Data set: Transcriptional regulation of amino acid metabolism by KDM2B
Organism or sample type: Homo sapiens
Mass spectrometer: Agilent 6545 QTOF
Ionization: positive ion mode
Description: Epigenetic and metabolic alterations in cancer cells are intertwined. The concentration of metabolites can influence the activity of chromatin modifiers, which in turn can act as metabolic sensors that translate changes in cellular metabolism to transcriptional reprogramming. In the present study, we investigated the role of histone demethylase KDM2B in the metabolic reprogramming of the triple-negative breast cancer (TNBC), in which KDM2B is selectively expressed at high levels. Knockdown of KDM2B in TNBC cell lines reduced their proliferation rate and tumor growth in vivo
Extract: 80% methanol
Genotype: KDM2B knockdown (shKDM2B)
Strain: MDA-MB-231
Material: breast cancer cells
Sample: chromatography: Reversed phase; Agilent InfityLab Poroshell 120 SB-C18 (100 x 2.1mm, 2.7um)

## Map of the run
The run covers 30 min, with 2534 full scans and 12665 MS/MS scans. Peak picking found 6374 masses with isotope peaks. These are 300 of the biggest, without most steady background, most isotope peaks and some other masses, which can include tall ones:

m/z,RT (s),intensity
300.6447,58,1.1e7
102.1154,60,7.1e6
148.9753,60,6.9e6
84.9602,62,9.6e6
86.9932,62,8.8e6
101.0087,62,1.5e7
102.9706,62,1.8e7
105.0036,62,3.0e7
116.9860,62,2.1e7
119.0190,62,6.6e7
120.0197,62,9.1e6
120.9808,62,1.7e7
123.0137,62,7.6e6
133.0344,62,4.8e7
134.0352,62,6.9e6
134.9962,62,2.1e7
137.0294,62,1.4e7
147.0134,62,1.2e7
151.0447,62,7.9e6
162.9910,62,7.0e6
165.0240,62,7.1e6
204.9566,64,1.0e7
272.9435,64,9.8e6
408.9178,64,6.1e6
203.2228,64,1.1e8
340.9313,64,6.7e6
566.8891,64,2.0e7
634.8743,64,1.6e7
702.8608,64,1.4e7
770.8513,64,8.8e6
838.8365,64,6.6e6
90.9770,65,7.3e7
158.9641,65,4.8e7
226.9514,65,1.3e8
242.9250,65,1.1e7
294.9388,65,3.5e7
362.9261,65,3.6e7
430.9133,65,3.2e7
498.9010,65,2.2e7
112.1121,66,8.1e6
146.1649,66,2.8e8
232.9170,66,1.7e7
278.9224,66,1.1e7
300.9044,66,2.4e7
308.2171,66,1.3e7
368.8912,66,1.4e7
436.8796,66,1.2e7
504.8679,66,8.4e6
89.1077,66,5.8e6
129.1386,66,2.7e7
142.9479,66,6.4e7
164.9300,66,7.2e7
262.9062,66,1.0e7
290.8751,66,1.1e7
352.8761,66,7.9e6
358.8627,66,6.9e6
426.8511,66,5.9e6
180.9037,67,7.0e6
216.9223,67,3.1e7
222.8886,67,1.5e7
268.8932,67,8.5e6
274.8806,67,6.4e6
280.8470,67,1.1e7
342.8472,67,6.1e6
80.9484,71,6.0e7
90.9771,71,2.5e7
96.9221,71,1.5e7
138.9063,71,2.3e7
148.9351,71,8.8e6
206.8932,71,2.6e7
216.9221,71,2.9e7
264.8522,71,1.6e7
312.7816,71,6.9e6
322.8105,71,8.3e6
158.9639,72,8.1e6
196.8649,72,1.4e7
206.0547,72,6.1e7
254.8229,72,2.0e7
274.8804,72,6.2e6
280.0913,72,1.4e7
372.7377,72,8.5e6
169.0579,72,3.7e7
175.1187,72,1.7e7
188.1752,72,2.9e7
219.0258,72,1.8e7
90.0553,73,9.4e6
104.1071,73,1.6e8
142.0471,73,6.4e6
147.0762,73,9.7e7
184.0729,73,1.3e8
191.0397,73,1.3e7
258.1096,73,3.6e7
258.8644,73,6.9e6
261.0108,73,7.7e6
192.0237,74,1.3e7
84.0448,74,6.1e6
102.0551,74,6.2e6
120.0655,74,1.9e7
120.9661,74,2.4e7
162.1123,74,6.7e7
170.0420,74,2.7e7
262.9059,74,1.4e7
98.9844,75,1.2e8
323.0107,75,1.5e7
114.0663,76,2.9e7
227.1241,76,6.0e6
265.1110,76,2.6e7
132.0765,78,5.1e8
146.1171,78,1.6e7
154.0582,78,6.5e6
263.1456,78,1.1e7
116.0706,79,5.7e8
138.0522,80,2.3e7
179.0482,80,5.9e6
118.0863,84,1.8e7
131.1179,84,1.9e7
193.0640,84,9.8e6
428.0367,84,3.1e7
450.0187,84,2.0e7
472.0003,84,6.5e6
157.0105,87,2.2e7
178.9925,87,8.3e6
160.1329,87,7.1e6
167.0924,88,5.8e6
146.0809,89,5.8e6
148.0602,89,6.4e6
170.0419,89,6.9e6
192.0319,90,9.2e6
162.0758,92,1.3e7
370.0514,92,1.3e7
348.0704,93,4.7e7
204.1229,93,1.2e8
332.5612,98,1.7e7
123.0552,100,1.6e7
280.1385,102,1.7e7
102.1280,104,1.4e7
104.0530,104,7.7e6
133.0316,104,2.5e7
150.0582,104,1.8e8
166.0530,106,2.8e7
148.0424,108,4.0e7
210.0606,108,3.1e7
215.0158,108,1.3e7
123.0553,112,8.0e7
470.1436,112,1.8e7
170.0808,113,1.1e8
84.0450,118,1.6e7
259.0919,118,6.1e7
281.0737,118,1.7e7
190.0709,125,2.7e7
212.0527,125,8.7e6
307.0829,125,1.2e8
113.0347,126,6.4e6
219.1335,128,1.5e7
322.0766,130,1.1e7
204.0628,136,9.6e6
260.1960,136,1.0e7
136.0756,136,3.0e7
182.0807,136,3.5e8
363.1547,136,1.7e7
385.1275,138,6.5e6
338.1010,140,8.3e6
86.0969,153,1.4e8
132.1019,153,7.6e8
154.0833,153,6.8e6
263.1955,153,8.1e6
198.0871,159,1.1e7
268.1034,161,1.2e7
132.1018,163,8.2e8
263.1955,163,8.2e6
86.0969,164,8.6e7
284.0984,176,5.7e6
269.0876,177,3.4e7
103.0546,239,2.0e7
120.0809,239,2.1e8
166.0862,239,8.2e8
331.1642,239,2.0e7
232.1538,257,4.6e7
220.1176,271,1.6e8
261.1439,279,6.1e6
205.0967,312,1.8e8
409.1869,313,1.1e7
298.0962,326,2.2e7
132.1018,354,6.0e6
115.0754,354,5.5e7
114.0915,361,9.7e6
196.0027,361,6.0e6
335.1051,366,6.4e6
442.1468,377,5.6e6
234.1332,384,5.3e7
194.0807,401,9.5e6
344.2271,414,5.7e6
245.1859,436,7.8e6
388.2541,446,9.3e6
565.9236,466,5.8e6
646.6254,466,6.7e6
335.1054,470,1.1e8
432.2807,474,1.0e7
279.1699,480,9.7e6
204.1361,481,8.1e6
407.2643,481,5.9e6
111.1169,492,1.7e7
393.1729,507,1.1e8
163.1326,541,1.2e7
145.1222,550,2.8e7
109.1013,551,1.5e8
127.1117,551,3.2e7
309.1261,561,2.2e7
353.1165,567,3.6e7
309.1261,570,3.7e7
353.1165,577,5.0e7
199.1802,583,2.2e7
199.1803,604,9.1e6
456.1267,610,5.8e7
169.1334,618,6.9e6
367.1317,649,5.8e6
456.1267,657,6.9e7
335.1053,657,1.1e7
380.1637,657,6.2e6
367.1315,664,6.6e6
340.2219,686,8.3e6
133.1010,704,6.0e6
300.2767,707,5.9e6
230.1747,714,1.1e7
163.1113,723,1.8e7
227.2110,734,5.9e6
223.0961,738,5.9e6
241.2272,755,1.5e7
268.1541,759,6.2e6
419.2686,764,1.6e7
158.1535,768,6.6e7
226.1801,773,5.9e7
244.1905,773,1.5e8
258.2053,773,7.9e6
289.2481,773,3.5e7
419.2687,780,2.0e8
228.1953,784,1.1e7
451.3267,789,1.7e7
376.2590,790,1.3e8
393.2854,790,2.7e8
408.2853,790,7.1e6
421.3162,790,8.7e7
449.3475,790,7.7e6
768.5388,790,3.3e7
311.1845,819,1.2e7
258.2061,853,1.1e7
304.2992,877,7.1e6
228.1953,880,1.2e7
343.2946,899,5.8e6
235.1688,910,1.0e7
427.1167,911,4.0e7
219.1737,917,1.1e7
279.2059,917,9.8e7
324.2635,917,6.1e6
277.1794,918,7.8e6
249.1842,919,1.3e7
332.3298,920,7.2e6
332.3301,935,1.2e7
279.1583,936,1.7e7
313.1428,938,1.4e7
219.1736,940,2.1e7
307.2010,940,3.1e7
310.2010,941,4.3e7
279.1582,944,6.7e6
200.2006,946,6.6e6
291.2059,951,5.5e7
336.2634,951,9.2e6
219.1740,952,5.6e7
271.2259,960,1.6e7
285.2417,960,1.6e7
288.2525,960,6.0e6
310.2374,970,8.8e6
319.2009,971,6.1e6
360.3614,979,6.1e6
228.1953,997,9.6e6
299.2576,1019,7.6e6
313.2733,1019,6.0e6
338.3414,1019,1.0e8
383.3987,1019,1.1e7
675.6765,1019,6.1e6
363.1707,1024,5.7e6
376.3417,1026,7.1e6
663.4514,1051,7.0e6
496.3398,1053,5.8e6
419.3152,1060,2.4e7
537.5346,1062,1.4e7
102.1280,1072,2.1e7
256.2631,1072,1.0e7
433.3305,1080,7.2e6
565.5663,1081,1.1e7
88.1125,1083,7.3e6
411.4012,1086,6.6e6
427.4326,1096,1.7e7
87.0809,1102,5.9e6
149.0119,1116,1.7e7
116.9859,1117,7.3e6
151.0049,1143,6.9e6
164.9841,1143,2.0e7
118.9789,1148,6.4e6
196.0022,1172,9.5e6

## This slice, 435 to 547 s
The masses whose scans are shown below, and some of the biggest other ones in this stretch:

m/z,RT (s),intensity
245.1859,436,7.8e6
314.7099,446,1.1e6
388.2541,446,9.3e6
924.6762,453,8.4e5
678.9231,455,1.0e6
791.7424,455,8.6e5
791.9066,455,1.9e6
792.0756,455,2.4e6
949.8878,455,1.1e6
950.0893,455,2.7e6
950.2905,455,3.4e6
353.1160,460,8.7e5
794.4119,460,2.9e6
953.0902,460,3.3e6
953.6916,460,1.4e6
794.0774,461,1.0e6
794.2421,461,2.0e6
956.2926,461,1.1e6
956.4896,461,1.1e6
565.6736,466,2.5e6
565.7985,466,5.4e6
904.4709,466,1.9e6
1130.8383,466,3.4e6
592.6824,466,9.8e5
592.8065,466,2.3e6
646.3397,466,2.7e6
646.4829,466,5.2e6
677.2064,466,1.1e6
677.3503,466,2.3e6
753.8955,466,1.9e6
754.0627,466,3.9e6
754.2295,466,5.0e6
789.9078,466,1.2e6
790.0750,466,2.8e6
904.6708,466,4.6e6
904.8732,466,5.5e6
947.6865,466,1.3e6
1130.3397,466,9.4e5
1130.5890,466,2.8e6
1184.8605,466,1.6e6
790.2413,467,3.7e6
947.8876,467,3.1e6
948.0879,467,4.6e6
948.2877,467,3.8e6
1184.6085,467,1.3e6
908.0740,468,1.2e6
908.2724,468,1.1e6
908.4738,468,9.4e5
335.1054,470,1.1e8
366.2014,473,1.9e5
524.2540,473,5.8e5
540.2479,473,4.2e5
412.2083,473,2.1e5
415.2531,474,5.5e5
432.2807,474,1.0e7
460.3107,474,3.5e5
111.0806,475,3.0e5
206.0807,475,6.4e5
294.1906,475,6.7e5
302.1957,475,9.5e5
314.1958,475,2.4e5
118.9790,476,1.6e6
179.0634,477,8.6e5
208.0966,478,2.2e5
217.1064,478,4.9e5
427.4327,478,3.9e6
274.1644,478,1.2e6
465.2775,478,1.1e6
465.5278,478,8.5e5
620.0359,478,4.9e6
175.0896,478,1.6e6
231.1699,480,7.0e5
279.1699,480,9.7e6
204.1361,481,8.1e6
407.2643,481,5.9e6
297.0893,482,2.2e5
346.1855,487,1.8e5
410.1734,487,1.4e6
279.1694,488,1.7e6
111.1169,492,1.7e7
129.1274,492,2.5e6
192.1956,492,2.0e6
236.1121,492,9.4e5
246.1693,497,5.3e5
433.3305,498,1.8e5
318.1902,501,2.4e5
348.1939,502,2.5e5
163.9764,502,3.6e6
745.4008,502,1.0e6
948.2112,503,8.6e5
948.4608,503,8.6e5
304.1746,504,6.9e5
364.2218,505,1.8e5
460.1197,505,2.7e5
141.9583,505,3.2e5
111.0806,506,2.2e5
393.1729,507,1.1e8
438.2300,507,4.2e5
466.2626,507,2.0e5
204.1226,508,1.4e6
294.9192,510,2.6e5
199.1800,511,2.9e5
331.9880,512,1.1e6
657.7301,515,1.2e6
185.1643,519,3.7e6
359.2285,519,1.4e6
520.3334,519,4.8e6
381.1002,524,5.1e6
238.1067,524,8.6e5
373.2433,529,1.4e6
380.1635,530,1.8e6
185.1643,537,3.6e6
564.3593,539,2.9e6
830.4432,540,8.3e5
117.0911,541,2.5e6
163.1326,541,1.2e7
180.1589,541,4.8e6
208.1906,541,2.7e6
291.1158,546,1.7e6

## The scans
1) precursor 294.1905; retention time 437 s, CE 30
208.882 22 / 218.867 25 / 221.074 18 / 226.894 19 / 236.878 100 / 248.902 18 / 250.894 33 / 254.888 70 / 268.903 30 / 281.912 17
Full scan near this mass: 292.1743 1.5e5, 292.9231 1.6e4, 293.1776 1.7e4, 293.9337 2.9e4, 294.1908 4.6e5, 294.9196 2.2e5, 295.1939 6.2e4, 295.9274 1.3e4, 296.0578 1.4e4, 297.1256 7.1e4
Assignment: Reads as inorganic or metal-containing ion. (p = 0.80)

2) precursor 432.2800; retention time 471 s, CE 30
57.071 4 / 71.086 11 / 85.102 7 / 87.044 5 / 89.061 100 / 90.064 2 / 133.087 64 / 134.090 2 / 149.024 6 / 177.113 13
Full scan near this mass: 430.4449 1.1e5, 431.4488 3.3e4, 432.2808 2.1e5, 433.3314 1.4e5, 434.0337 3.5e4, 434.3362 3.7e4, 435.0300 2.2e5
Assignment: Likely Nonaethylene glycol, OCCOCCOCCOCCOCCOCCOCCOCCOCCO (C18H38O10, [M+NH4]+). (p = 0.86). Likely class: Organooxygen compounds.
Possible structures for C18H38O10 [M+NH4]+ (probability):
- Nonaethylene glycol, OCCOCCOCCOCCOCCOCCOCCOCCOCCO (0.86)
- other (0.14)
Assigned peaks:
- 57.071 C4H9+
- 71.086 C5H11+
- 85.102 C6H13+
- 87.044 C4H7O2+
- 89.061 C4H9O2+
- 133.087 C6H13O3+
- 149.024 C8H5O3+
- 177.113 C8H17O4+

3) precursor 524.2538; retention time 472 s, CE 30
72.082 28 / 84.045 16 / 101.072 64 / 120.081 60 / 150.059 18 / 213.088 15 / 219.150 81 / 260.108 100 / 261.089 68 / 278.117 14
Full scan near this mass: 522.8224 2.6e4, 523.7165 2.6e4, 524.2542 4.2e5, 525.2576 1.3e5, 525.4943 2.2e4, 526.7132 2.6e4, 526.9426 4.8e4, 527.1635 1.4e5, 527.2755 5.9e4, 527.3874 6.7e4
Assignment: Likely formula C24H37N5O6S ([M+H]+, ion C24H38N5O6S+). (p = 0.89).
Possible structures for C24H37N5O6S [M+H]+ (probability):
- CSCCC(NC(=O)C(CCC(N)=O)NC(=O)C(NC(=O)C(N)Cc1ccccc1)C(C)C)C(=O)O (in silico) (0.22)
- other (0.78)
Assigned peaks:
- 72.082 C4H10N+
- 84.045 C4H6NO+
- 101.072 C4H9N2O+
- 120.081 C8H10N+
- 150.059 C5H12NO2S+
- 213.088 C9H13N2O4+
- 219.150 C13H19N2O+
- 261.089 C13H13N2O4+

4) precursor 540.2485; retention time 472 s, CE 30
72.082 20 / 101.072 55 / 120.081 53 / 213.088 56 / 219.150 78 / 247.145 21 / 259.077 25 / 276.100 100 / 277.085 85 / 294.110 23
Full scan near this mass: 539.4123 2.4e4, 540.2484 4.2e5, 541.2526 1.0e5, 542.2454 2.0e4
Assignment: Likely formula C24H37N5O7S ([M+H]+, ion C24H38N5O7S+). (p = 0.81).
Possible structures for C24H37N5O7S [M+H]+ (probability):
- CC(C)C(NC(=O)C(N)Cc1ccccc1)C(=O)NC(CCC(N)=O)C(=O)NC(CCS(C)=O)C(=O)O (in silico) (0.19)
- other (0.81)
Assigned peaks:
- 72.082 C4H10N+
- 101.072 C4H9N2O+
- 120.081 C8H10N+
- 213.088 C9H13N2O4+
- 219.150 C13H19N2O+
- 247.145 C14H19N2O2+
- 276.100 C15H16O5+•
- 294.110 C13H16N3O5+

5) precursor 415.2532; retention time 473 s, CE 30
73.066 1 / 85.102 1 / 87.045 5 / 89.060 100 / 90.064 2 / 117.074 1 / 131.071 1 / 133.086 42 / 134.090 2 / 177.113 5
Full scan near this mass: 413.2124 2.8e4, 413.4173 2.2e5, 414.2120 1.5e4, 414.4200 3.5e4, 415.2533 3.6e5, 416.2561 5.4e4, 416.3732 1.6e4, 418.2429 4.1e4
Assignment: Appears at about the same time as scan 2, and the two masses fit one molecule, C18H38O10, as [M+NH4]+ there and [M+H]+ here. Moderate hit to Nonaethylene glycol, OCCOCCOCCOCCOCCOCCOCCOCCOCCO; C18H38O10 as [M+H]+. The formula is firmer than the structure. Belongs to Organic oxygen compounds / Organooxygen compounds.
Assigned peaks:
- 87.045 C4H7O2+
- 89.060 C4H9O2+
- 131.071 C6H11O3+
- 133.086 C6H13O3+
- 177.113 C8H17O4+

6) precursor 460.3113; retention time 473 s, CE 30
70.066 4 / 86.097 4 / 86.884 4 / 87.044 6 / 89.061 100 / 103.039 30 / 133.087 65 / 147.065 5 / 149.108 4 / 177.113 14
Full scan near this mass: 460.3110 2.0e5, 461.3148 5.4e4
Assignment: Best ion formula, uncertain: C20H46NO10+. (p = 0.52).
Possible structures for C20H42O10 [M+NH4]+ (probability):
- OCCOCCOCCOCCOCCCCOCCOCCOCCOCCO (0.24)
- other (0.76)
Assigned peaks:
- 87.044 C4H7O2+
- 89.061 C4H9O2+
- 103.039 C4H7O3+
- 133.087 C6H13O3+
- 147.065 C6H11O4+
- 177.113 C8H17O4+

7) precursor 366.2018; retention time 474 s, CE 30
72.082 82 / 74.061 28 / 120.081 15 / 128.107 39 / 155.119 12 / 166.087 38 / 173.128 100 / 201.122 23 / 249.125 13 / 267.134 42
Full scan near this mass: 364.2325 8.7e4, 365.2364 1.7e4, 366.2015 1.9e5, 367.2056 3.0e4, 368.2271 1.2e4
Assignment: [M+H]+ of C18H27N3O5; a weak lead is Val-Thr-Phe, CC(C)C(N)C(=O)NC(C(=O)NC(Cc1ccccc1)C(=O)O)C(C)O or something close to it. (p = 0.57). Likely class: Polypeptides.
Assigned peaks:
- 72.082 C4H10N+
- 74.061 C3H8NO+
- 120.081 C8H10N+
- 128.107 C7H14NO+
- 155.119 C8H15N2O+
- 166.087 C9H12NO2+
- 173.128 C8H17N2O2+
- 249.125 C13H17N2O3+
- 267.134 C13H19N2O4+

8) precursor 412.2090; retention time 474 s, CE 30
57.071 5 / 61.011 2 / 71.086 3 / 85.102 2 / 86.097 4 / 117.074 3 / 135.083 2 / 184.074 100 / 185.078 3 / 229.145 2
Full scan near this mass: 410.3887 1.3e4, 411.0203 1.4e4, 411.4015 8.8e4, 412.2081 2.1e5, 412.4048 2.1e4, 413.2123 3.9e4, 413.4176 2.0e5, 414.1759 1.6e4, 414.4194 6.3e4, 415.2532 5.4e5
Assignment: Tentatively the lipid LPC 9:1;O (C17H34NO8P, [M+H]+). (p = 0.92).
Assigned peaks:
- 57.071 C4H9+
- 184.074 C5H15NO4P+

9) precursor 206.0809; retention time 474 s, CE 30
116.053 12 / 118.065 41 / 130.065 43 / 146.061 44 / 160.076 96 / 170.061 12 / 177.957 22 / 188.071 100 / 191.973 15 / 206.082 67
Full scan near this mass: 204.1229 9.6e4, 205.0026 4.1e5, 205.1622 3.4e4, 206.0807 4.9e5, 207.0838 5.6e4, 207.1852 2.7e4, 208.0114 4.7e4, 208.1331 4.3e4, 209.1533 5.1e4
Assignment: Likely Indolelactic acid, O=C(O)C(O)Cc1c[nH]c2ccccc12 (C11H11NO3, [M+H]+). (p = 0.88). Likely class: Indoles and derivatives.
Possible structures for C11H11NO3 [M+H]+ (probability):
- Indolelactic acid, O=C(O)C(O)Cc1c[nH]c2ccccc12 (0.88)
- other (0.12)
Assigned peaks:
- 118.065 C8H8N+
- 130.065 C9H8N+ indolylmethyl (quinolinium)
- 146.061 C9H8NO+
- 160.076 C10H10NO+
- 170.061 C11H8NO+
- 188.071 C11H10NO2+
- 206.082 C11H12NO3+ (precursor)

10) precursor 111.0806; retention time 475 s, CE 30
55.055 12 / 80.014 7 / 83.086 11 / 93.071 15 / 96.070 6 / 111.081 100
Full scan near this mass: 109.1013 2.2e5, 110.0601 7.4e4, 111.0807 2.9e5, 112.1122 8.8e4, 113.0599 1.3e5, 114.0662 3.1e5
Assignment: Best ion formula, uncertain: C7H11O+. (p = 0.89).
Possible structures for C7H10O [M+H]+ (probability):
- 2,4-dimethylcyclopent-3-en-1-one, CC1=CC(C)C(=O)C1 (0.26)
- 2,3-dimethylcyclopent-3-en-1-one, CC1=CCC(=O)C1C (0.06)
- 6-methylcyclohex-3-en-1-one, CC1CC=CCC1=O (0.06)
- other (0.62)
Assigned peaks:
- 55.055 C4H7+
- 83.086 C6H11+
- 93.071 C7H9+
- 111.081 C7H11O+ (precursor)

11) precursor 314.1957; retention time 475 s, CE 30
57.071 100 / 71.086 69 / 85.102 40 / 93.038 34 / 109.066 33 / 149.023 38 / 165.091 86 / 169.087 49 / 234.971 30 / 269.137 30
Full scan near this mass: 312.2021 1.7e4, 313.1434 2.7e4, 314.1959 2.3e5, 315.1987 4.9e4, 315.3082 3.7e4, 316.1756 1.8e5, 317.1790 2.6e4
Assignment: Best ion formula, uncertain: C16H28NO5+. This scan alone may not settle the call. (p = 0.82).
Possible structures for C16H24O5 [M+NH4]+ (probability):
- c1cc2cc(c1)COCCOCCOCCOCCOC2 (0.10)
- COC(CC1OC1C(O)C(C)OCc1ccccc1)OC (0.03)
- other (0.87)
Assigned peaks:
- 57.071 C4H9+
- 71.086 C5H11+
- 85.102 C6H13+
- 109.066 C7H9O+
- 149.023 C8H5O3+
- 165.091 C10H13O2+
- 169.087 C9H13O3+

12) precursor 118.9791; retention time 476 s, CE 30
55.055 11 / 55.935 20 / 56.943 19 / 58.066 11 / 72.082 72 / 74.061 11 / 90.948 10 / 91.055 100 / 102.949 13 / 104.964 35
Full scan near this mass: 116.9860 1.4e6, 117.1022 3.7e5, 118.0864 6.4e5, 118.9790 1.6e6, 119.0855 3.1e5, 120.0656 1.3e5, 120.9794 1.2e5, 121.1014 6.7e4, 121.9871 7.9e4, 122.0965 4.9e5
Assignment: Reads as inorganic or metal-containing ion. This scan alone may not settle the call. (p = 0.78)

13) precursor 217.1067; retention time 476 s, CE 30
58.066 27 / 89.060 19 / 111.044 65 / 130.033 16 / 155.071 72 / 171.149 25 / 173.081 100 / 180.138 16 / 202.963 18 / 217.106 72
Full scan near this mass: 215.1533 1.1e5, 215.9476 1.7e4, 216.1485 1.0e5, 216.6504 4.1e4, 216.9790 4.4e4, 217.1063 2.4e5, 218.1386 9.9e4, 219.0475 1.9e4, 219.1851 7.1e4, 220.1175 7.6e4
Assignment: Low-mass fragments fit 155.071 C8H11O3+, 111.044 C6H7O2+, 89.060 C4H9O2+. Often a marker: 89.060 (polyethylene glycol unit); isomers are possible.

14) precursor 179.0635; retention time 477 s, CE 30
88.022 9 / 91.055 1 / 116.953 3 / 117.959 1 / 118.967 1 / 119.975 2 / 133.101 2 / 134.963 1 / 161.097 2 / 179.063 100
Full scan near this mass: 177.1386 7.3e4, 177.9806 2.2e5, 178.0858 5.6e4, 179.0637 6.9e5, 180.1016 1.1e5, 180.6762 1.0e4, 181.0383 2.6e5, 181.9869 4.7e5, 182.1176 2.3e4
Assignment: Reads as inorganic or metal-containing ion. This scan alone may not settle the call. (p = 0.78)

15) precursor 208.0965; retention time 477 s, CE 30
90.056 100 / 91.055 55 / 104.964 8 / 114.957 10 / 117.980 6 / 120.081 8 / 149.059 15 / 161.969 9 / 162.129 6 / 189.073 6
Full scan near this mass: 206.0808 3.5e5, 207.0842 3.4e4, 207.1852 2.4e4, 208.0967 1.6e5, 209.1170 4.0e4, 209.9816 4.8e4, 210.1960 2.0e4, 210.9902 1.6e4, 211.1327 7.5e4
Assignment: Likely formula C11H13NO3 ([M+H]+, ion C11H14NO3+). (p = 0.96).
Assigned peaks:
- 90.056 C3H8NO2+
- 91.055 C7H7+
- 120.081 C8H10N+
- 149.059 C9H9O2+

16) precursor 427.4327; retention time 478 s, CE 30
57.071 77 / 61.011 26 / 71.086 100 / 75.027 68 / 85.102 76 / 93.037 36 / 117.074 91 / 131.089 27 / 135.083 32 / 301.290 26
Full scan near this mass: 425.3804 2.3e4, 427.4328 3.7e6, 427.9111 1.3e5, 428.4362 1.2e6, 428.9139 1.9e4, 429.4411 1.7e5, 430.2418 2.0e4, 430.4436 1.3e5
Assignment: Low-mass fragments fit 85.102 C6H13+, 71.086 C5H11+.

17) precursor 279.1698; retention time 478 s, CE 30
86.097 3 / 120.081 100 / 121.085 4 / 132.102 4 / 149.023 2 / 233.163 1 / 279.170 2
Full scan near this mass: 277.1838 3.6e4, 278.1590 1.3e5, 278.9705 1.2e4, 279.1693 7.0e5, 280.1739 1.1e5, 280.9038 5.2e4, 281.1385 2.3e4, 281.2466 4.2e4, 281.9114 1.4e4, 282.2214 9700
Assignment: C15H22N2O3, seen as [M+H]+. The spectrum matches H-Phe-Leu-OH, c1ccccc1CC(N)C(=O)NC(CC(C)C)C(=O)O (MSI level 2). The isomer Phenylalanylisoleucine (CCC(C)C(NC(=O)C(N)Cc1ccccc1)C(=O)O) fits about as well. (Carboxylic acids and derivatives).
Assigned peaks:
- 86.097 C5H12N+
- 120.081 C8H10N+
- 132.102 C6H14NO2+
- 279.170 C15H23N2O3+ (precursor)

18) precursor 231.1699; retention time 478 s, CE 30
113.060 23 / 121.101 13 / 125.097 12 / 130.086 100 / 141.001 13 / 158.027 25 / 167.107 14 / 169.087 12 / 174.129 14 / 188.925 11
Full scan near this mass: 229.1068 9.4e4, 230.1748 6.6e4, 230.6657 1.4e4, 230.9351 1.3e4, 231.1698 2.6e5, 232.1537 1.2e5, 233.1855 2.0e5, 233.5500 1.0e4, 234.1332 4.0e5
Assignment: Low-mass fragments fit 125.097 C8H13O+, 121.101 C9H13+, 113.060 C6H9O2+.

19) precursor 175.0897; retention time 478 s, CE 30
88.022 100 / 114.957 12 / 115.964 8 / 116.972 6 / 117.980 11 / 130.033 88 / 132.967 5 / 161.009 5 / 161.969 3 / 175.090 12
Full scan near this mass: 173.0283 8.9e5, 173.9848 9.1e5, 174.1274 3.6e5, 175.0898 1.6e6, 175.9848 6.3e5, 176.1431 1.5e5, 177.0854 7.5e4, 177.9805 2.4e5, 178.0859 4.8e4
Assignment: Likely formula C7H14N2OS ([M+H]+, ion C7H15N2OS+). (p = 0.89).
Possible structures for C7H14N2OS [M+H]+ (probability):
- N,N-dimethylmorpholine-4-carbothioamide, CN(C)C(=S)N1CCOCC1 (0.37)
- other (0.63)
Assigned peaks:
- 88.022 C3H6NS+
- 130.033 C5H8NOS+
- 175.090 C7H15N2OS+ (precursor)

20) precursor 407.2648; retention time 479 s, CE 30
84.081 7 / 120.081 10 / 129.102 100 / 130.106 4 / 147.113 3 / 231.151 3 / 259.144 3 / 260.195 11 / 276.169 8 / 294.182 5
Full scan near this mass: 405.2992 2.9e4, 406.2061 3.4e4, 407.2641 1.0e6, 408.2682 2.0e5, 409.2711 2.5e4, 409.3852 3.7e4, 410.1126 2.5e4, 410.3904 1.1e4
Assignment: [M+H]+ of C21H34N4O4; a weak lead is Lys-Phe-Leu, CC(C)CC(NC(=O)C(Cc1ccccc1)NC(=O)C(N)CCCCN)C(=O)O or something close to it. (p = 0.52).
Possible structures for C21H34N4O4 [M+H]+ (probability):
- Lys-Phe-Leu, CC(C)CC(NC(=O)C(Cc1ccccc1)NC(=O)C(N)CCCCN)C(=O)O (0.08)
- Lys-Phe-Ile, CCC(C)C(NC(=O)C(Cc1ccccc1)NC(=O)C(N)CCCCN)C(=O)O (0.05)
- other (0.87)
Assigned peaks:
- 84.081 C5H10N+
- 120.081 C8H10N+
- 129.102 C6H13N2O+
- 294.182 C15H24N3O3+

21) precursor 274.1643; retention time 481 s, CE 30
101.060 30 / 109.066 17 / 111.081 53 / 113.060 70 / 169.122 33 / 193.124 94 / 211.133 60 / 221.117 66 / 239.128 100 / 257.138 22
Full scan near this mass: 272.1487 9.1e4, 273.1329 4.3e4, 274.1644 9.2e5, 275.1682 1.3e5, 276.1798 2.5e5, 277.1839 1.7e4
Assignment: Likely formula C13H20O5 ([M+NH4]+, ion C13H24NO5+). (p = 0.98).
Possible structures for C13H20O5 [M+NH4]+ (probability):
- CC1CC(C)(C2OC(=O)C(C)C(O)C2C)OC1=O (0.37)
- CC(=O)C1(C)CC2(O)CC(C)(C(C)=O)OC2(C)O1 (0.08)
- other (0.55)
Assigned peaks:
- 101.060 C5H9O2+
- 109.066 C7H9O+
- 111.081 C7H11O+
- 113.060 C6H9O2+
- 169.122 C10H17O2+
- 193.124 C12H17O2+
- 211.133 C12H19O3+
- 239.128 C13H19O4+

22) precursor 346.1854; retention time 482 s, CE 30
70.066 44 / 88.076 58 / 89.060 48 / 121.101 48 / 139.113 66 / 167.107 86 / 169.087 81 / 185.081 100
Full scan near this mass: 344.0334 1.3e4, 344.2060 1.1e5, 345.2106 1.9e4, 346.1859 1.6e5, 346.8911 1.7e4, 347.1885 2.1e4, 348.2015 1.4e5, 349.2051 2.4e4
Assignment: Ion formula C16H28NO7+; adduct and structure open. (p = 0.94).
Assigned peaks:
- 89.060 C4H9O2+
- 121.101 C9H13+
- 139.113 C9H15O+
- 167.107 C10H15O2+
- 169.087 C9H13O3+
- 185.081 C9H13O4+

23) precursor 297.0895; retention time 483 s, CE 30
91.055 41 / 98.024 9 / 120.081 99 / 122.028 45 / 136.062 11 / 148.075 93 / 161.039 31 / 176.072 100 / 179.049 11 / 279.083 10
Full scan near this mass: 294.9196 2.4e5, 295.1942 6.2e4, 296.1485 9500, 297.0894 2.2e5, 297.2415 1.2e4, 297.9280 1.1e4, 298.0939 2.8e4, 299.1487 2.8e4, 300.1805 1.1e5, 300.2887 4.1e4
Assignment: Likely formula C13H16N2O4S ([M+H]+, ion C13H17N2O4S+). (p = 0.98). Likely class: Carboxylic acids and derivatives.
Possible structures for C13H16N2O4S [M+H]+ (probability):
- O=C(Cc1ccccc1)NCC(=O)NC(CS)C(=O)O (in silico) (0.22)
- other (0.78)
Assigned peaks:
- 91.055 C7H7+
- 98.024 C4H4NO2+
- 120.081 C8H10N+
- 122.028 C3H8NO2S+
- 148.075 C9H10NO+
- 176.072 C10H10NO2+
- 179.049 C5H11N2O3S+

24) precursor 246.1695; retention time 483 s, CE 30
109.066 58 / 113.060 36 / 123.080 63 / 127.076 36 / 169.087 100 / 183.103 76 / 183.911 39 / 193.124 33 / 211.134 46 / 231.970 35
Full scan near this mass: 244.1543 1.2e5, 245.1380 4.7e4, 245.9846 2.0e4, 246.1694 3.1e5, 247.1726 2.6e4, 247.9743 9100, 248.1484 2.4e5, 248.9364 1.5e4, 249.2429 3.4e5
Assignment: Ion formula C12H24NO4+; adduct and structure open. (p = 0.96).
Assigned peaks:
- 109.066 C7H9O+
- 113.060 C6H9O2+
- 123.080 C8H11O+
- 127.076 C7H11O2+
- 169.087 C9H13O3+
- 183.103 C10H15O3+
- 193.124 C12H17O2+
- 211.134 C12H19O3+

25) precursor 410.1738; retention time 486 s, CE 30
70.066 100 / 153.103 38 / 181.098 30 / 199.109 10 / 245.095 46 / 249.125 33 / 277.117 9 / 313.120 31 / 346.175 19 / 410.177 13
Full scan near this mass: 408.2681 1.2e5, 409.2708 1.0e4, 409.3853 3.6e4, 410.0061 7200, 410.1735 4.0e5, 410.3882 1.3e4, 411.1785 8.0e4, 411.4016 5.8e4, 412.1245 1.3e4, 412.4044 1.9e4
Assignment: Likely formula C19H27N3O5S ([M+H]+, ion C19H28N3O5S+). (p = 0.99). Likely class: Polypeptides.
Possible structures for C19H27N3O5S [M+H]+ (probability):
- CS(=O)CCC(NC(=O)C1CCCN1)C(=O)NC(Cc1ccccc1)C(=O)O (in silico) (0.22)
- other (0.78)
Assigned peaks:
- 70.066 C4H8N+
- 153.103 C8H13N2O+
- 181.098 C9H13N2O2+
- 199.109 C9H15N2O3+
- 245.095 C16H11N3+•
- 249.125 C13H17N2O3+
- 313.120 C17H17N2O4+
- 410.177 C19H28N3O5S+ (precursor)

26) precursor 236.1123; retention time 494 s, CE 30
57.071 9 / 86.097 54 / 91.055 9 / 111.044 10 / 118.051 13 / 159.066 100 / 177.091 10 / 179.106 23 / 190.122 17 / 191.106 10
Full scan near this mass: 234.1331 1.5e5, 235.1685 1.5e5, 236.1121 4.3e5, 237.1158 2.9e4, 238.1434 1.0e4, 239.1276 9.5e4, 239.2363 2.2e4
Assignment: Ion formula C9H18NO6+; adduct and structure open. (p = 0.94).
Assigned peaks:
- 57.071 C4H9+
- 91.055 C7H7+
- 111.044 C6H7O2+
- 159.066 C7H11O4+

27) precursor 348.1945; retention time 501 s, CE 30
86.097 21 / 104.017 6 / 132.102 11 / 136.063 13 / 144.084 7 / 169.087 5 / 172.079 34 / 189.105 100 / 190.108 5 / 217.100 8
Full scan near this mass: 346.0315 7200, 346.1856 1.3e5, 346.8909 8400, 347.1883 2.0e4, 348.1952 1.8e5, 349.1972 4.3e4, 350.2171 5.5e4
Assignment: Low-mass fragments fit 136.063 C5H6N5+, 132.102 C6H14NO2+, 86.097 C5H12N+. Often a marker: 86.097 (leucine or isoleucine immonium); isomers are possible.

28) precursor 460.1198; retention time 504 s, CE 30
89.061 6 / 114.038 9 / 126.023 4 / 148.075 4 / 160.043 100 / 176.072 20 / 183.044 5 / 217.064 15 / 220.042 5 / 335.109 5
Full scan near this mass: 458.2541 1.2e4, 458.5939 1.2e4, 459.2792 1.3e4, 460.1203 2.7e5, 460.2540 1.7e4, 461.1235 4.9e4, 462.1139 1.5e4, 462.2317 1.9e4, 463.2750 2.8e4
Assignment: Likely formula C18H25N3O7S2 ([M+H]+, ion C18H26N3O7S2+). (p = 0.80).
Possible structures for C18H25N3O7S2 [M+H]+ (probability):
- CC1(C)SC(C(NC(=O)Cc2ccccc2)C(=O)NCCS(=O)(=O)O)NC1C(=O)O (in silico) (0.20)
- other (0.80)
Assigned peaks:
- 89.061 C4H9O2+
- 114.038 C5H8NS+
- 126.023 C2H8NO3S+
- 148.075 C9H10NO+
- 160.043 C6H10NO2S+
- 176.072 C10H10NO2+

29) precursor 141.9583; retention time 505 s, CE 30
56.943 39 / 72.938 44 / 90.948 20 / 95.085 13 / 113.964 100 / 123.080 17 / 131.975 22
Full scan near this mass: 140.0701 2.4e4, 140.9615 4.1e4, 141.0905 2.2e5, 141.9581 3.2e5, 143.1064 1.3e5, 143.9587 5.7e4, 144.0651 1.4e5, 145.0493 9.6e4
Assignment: Reads as inorganic or metal-containing ion. (p = 0.80)

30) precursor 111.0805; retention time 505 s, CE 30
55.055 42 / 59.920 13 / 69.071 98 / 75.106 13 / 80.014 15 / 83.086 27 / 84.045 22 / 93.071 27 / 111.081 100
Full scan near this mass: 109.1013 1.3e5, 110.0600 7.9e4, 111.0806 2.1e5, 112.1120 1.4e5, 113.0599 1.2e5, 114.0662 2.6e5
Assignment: Ion formula C7H11O+; adduct and structure open. (p = 1.00).
Assigned peaks:
- 55.055 C4H7+
- 69.071 C5H9+
- 83.086 C6H11+
- 93.071 C7H9+
- 111.081 C7H11O+ (precursor)

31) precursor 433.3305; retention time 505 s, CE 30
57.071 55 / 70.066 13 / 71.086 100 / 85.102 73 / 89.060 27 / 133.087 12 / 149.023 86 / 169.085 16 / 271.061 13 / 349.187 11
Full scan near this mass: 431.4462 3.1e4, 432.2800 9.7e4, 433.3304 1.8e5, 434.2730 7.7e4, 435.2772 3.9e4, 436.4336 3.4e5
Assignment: Low-mass fragments fit 133.087 C6H13O3+, 89.060 C4H9O2+, 85.102 C6H13+, 71.086 C5H11+, 70.066 C4H8N+. Often a marker: 89.060 (polyethylene glycol unit); isomers are possible.

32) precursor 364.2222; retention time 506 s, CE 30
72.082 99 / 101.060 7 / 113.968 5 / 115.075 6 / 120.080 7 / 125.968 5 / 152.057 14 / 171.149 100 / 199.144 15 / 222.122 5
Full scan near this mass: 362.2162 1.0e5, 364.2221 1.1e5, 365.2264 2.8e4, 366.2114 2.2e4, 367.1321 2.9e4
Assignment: [M+H]+ of C19H29N3O4; probably Val-Val-Phe, CC(C)C(N)C(=O)NC(C(=O)NC(Cc1ccccc1)C(=O)O)C(C)C or a near isomer. (p = 0.74). Likely class: Polypeptides.
Assigned peaks:
- 72.082 C4H10N+
- 101.060 C5H9O2+
- 115.075 C6H11O2+
- 171.149 C9H19N2O+

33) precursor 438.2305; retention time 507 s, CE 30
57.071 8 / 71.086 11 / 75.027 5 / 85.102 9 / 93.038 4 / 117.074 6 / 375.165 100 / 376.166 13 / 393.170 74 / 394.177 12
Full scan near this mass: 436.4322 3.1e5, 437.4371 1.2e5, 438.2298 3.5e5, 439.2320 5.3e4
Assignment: Low-mass fragments fit 85.102 C6H13+, 71.086 C5H11+.

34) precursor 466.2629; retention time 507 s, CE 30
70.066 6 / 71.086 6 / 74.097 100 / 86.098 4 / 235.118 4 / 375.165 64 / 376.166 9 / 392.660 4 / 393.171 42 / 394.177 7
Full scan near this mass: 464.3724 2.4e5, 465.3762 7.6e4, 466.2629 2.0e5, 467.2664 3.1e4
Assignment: Low-mass fragments fit 74.097 C4H12N+, 71.086 C5H11+, 70.066 C4H8N+.

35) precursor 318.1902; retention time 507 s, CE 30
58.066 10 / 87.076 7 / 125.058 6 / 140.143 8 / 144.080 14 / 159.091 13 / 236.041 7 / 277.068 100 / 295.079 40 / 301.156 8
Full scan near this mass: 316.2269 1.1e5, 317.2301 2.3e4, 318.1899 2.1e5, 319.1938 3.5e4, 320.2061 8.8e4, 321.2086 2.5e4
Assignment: Best ion formula, uncertain: C15H28NO6+. This scan alone may not settle the call. Some main peaks are unassigned, so the spectrum may be mixed.

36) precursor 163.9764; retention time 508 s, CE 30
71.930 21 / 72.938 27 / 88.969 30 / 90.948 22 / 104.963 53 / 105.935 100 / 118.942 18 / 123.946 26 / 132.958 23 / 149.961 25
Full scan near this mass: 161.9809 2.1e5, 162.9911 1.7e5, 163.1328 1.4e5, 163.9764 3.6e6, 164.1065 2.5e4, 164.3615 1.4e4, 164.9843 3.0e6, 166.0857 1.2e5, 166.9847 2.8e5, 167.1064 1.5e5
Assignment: Reads as inorganic or metal-containing ion. (p = 0.80)

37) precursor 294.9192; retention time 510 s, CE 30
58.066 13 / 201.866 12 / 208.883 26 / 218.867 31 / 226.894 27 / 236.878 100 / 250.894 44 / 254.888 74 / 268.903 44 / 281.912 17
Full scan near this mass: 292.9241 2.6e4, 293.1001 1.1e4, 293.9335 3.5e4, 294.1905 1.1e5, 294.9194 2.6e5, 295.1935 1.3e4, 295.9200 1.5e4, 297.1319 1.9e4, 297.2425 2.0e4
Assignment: Reads as inorganic or metal-containing ion. (p = 0.80)

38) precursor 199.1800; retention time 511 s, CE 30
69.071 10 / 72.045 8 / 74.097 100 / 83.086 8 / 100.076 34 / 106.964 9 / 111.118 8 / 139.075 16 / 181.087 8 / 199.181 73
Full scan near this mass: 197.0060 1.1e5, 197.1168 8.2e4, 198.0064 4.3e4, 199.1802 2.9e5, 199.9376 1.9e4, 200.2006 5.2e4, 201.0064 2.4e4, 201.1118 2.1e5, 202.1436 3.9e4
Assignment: Likely formula C11H22N2O ([M+H]+, ion C11H23N2O+). (p = 0.91). Likely class: Organic carbonic acids and derivatives.
Possible structures for C11H22N2O [M+H]+ (probability):
- 3-cyclohexyl-1,1-diethylurea, CCN(CC)C(=O)NC1CCCCC1 (0.42)
- 3-(cyclopentylmethyl)-1,1-diethylurea, CCN(CC)C(=O)NCC1CCCC1 (0.06)
- other (0.52)
Assigned peaks:
- 69.071 C5H9+
- 72.045 C3H6NO+
- 74.097 C4H12N+
- 83.086 C6H11+
- 100.076 C5H10NO+
- 111.118 C8H15+
- 199.181 C11H23N2O+ (precursor)

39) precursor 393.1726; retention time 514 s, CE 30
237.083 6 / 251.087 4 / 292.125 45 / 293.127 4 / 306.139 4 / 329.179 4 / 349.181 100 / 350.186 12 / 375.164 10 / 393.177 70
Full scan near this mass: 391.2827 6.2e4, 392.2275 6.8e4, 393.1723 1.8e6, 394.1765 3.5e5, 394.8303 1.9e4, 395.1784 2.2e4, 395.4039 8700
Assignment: [M+H]+, C19H22F2N4O3, CC1CN(c2c(F)c(N)c3c(=O)c(C(=O)O)cn(C4CC4)c3c2F)CC(C)N1, Sparfloxacin [level 2] Regioisomers cannot be ruled out by MS2.
Assigned peaks:
- 251.087 C17H12FO+
- 292.125 C18H15FN3+
- 375.164 C19H21F2N4O2+
- 393.177 C19H23F2N4O3+ (precursor)

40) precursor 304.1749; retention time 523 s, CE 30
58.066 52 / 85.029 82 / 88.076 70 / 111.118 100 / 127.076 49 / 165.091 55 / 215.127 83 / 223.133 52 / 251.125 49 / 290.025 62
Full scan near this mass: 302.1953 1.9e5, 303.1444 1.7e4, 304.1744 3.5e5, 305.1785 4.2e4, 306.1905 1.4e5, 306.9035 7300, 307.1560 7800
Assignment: Ion formula C14H26NO6+; adduct and structure open. (p = 0.93).
Assigned peaks:
- 85.029 C4H5O2+
- 111.118 C8H15+
- 127.076 C7H11O2+
- 165.091 C10H13O2+
- 223.133 C13H19O3+

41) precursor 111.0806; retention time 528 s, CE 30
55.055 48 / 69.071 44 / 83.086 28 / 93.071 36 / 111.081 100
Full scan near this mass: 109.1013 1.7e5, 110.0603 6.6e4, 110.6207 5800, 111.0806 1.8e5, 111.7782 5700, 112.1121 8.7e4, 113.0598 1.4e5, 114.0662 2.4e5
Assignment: Ion formula C7H11O+; adduct and structure open. (p = 1.00).
Assigned peaks:
- 55.055 C4H7+
- 69.071 C5H9+
- 83.086 C6H11+
- 93.071 C7H9+
- 111.081 C7H11O+ (precursor)

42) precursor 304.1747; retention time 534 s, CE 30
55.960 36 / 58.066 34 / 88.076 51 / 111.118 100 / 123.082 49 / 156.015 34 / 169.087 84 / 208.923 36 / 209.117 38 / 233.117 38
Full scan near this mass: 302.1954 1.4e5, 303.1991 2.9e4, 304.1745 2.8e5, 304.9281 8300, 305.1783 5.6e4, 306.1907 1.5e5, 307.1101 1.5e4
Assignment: Ion formula C14H26NO6+; adduct and structure open. This scan alone may not settle the call. (p = 0.97).
Assigned peaks:
- 111.118 C8H15+
- 123.082 C8H11O+
- 169.087 C9H13O3+
- 209.117 C12H17O3+

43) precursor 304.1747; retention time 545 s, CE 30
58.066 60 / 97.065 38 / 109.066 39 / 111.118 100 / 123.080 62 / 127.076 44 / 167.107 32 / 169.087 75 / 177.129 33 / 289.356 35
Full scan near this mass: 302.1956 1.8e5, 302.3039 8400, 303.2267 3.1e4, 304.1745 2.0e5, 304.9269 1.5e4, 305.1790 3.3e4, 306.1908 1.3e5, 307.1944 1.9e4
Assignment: Best ion formula, uncertain: C14H26NO6+. (p = 0.89).
Possible structures (probability):
- C=CCOC1OC(C)C2OC(C)(C)OC2C1OC(C)=O as [M+NH4]+ (0.13)
- CC(=O)OC1C(C)COC(COCCCN)C1OC(C)=O as [M+H]+ (0.10)
- CC(=O)OC1CCCCC2(O)C1OC1OC(C)(C)OC12 as [M+NH4]+ (0.08)
- other (0.69)
Assigned peaks:
- 58.066 C3H8N+
- 97.065 C6H9O+
- 109.066 C7H9O+
- 111.118 C8H15+
- 123.080 C8H11O+
- 127.076 C7H11O2+
- 167.107 C10H15O2+
- 169.087 C9H13O3+
- 177.129 C12H17O+

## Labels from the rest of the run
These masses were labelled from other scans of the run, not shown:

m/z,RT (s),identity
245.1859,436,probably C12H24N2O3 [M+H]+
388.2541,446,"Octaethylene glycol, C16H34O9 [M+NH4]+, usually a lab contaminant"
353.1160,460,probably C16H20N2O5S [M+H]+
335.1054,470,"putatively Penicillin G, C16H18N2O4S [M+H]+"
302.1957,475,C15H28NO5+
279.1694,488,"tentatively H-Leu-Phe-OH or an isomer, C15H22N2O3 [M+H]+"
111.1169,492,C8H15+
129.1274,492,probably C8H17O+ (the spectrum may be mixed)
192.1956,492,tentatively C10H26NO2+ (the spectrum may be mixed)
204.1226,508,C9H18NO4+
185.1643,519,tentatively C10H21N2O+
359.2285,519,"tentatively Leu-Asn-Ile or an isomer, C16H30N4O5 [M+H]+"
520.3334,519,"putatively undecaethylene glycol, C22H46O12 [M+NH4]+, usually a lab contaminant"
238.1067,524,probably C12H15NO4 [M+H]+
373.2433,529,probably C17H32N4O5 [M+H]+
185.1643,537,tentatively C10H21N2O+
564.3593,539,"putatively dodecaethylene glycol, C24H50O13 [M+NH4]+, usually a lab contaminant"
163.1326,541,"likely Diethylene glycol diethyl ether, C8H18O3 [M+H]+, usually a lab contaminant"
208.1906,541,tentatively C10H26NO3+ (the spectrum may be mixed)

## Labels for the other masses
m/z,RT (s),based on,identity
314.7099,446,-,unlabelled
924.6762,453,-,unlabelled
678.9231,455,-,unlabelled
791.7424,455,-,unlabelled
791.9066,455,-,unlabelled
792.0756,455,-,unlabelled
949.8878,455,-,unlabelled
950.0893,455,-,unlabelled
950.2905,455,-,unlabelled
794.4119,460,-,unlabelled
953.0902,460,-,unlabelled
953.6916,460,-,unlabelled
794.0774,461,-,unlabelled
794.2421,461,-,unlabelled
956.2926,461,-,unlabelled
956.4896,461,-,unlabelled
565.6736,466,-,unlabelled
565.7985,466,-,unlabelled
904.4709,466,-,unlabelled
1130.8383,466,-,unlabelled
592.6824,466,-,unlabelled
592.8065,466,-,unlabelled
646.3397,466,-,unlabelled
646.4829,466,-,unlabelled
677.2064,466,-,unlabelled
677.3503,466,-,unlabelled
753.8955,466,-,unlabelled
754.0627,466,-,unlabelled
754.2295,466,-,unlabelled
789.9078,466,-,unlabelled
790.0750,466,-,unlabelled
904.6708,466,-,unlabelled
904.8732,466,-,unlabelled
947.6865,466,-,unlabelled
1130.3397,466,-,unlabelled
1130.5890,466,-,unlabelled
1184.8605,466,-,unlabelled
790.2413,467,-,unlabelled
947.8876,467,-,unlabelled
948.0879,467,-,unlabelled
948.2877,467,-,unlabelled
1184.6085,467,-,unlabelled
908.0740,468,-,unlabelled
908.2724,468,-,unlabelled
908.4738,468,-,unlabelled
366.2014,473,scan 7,"tentatively Val-Thr-Phe or an isomer, C18H27N3O5 [M+H]+"
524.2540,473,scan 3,probably C24H37N5O6S [M+H]+
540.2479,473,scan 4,probably C24H37N5O7S [M+H]+
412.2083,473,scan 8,"tentatively LPC 9:1;O, C17H34NO8P [M+H]+"
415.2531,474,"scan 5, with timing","probably [M+H]+ of the molecule that gives 432.2807 (likely Nonaethylene glycol), usually a lab contaminant"
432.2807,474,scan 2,"likely Nonaethylene glycol, C18H38O10 [M+NH4]+, usually a lab contaminant"
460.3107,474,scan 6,tentatively C20H46NO10+
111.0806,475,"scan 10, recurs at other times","tentatively C7H11O+ (perhaps background, or a peak's tail)"
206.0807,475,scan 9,"likely Indolelactic acid, C11H11NO3 [M+H]+"
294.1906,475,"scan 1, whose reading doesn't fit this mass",unlabelled
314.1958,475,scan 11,tentatively C16H28NO5+
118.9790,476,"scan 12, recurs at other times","probably an inorganic or metal-containing ion (perhaps background, or a peak's tail)"
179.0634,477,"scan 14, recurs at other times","probably an inorganic or metal-containing ion (perhaps background, or a peak's tail)"
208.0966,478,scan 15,probably C11H13NO3 [M+H]+
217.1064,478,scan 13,unlabelled
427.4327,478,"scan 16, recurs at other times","unlabelled (perhaps background, or a peak's tail)"
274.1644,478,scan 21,probably C13H20O5 [M+NH4]+
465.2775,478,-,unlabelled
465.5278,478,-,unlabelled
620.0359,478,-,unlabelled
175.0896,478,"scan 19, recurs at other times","probably C7H14N2OS [M+H]+ (perhaps background, or a peak's tail)"
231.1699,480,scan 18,unlabelled
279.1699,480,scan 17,"putatively H-Phe-Leu-OH or an isomer, C15H22N2O3 [M+H]+"
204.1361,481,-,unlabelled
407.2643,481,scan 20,"tentatively Lys-Phe-Leu or an isomer, C21H34N4O4 [M+H]+"
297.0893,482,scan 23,probably C13H16N2O4S [M+H]+
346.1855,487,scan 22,C16H28NO7+
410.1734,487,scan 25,probably C19H27N3O5S [M+H]+
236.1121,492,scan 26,C9H18NO6+
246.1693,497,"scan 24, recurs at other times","C12H24NO4+ (perhaps background, or a peak's tail)"
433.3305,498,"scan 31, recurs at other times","unlabelled (perhaps background, or a peak's tail)"
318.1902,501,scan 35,tentatively C15H28NO6+ (the spectrum may be mixed)
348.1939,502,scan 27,unlabelled
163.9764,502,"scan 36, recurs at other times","probably an inorganic or metal-containing ion (perhaps background, or a peak's tail)"
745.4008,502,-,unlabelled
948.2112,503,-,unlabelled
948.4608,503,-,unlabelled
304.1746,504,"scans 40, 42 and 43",C14H26NO6+
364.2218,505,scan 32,"likely Val-Val-Phe or an isomer, C19H29N3O4 [M+H]+"
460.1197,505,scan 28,probably C18H25N3O7S2 [M+H]+
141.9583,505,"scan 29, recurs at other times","probably an inorganic or metal-containing ion (perhaps background, or a peak's tail)"
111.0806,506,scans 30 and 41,C7H11O+
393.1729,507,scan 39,"putatively Sparfloxacin, C19H22F2N4O3 [M+H]+"
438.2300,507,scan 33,unlabelled
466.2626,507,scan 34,unlabelled
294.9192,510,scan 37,probably an inorganic or metal-containing ion
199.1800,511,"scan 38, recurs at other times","probably C11H22N2O [M+H]+ (perhaps background, or a peak's tail)"
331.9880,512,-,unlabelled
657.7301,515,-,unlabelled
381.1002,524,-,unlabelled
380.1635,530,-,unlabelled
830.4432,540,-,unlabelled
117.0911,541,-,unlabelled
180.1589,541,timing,"probably [M+NH4]+ of the molecule that gives 163.1326 (likely Diethylene glycol diethyl ether), usually a lab contaminant"
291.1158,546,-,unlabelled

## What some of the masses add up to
- At 474 s, 2 masses probably come from one molecule, likely Nonaethylene glycol (C18H38O10), usually a lab contaminant: 432.2807 [M+NH4]+ and 415.2531 [M+H]+.
- At 541 s, 2 masses probably come from one molecule, likely Diethylene glycol diethyl ether (C8H18O3), usually a lab contaminant: 163.1326 [M+H]+ and 180.1589 [M+NH4]+.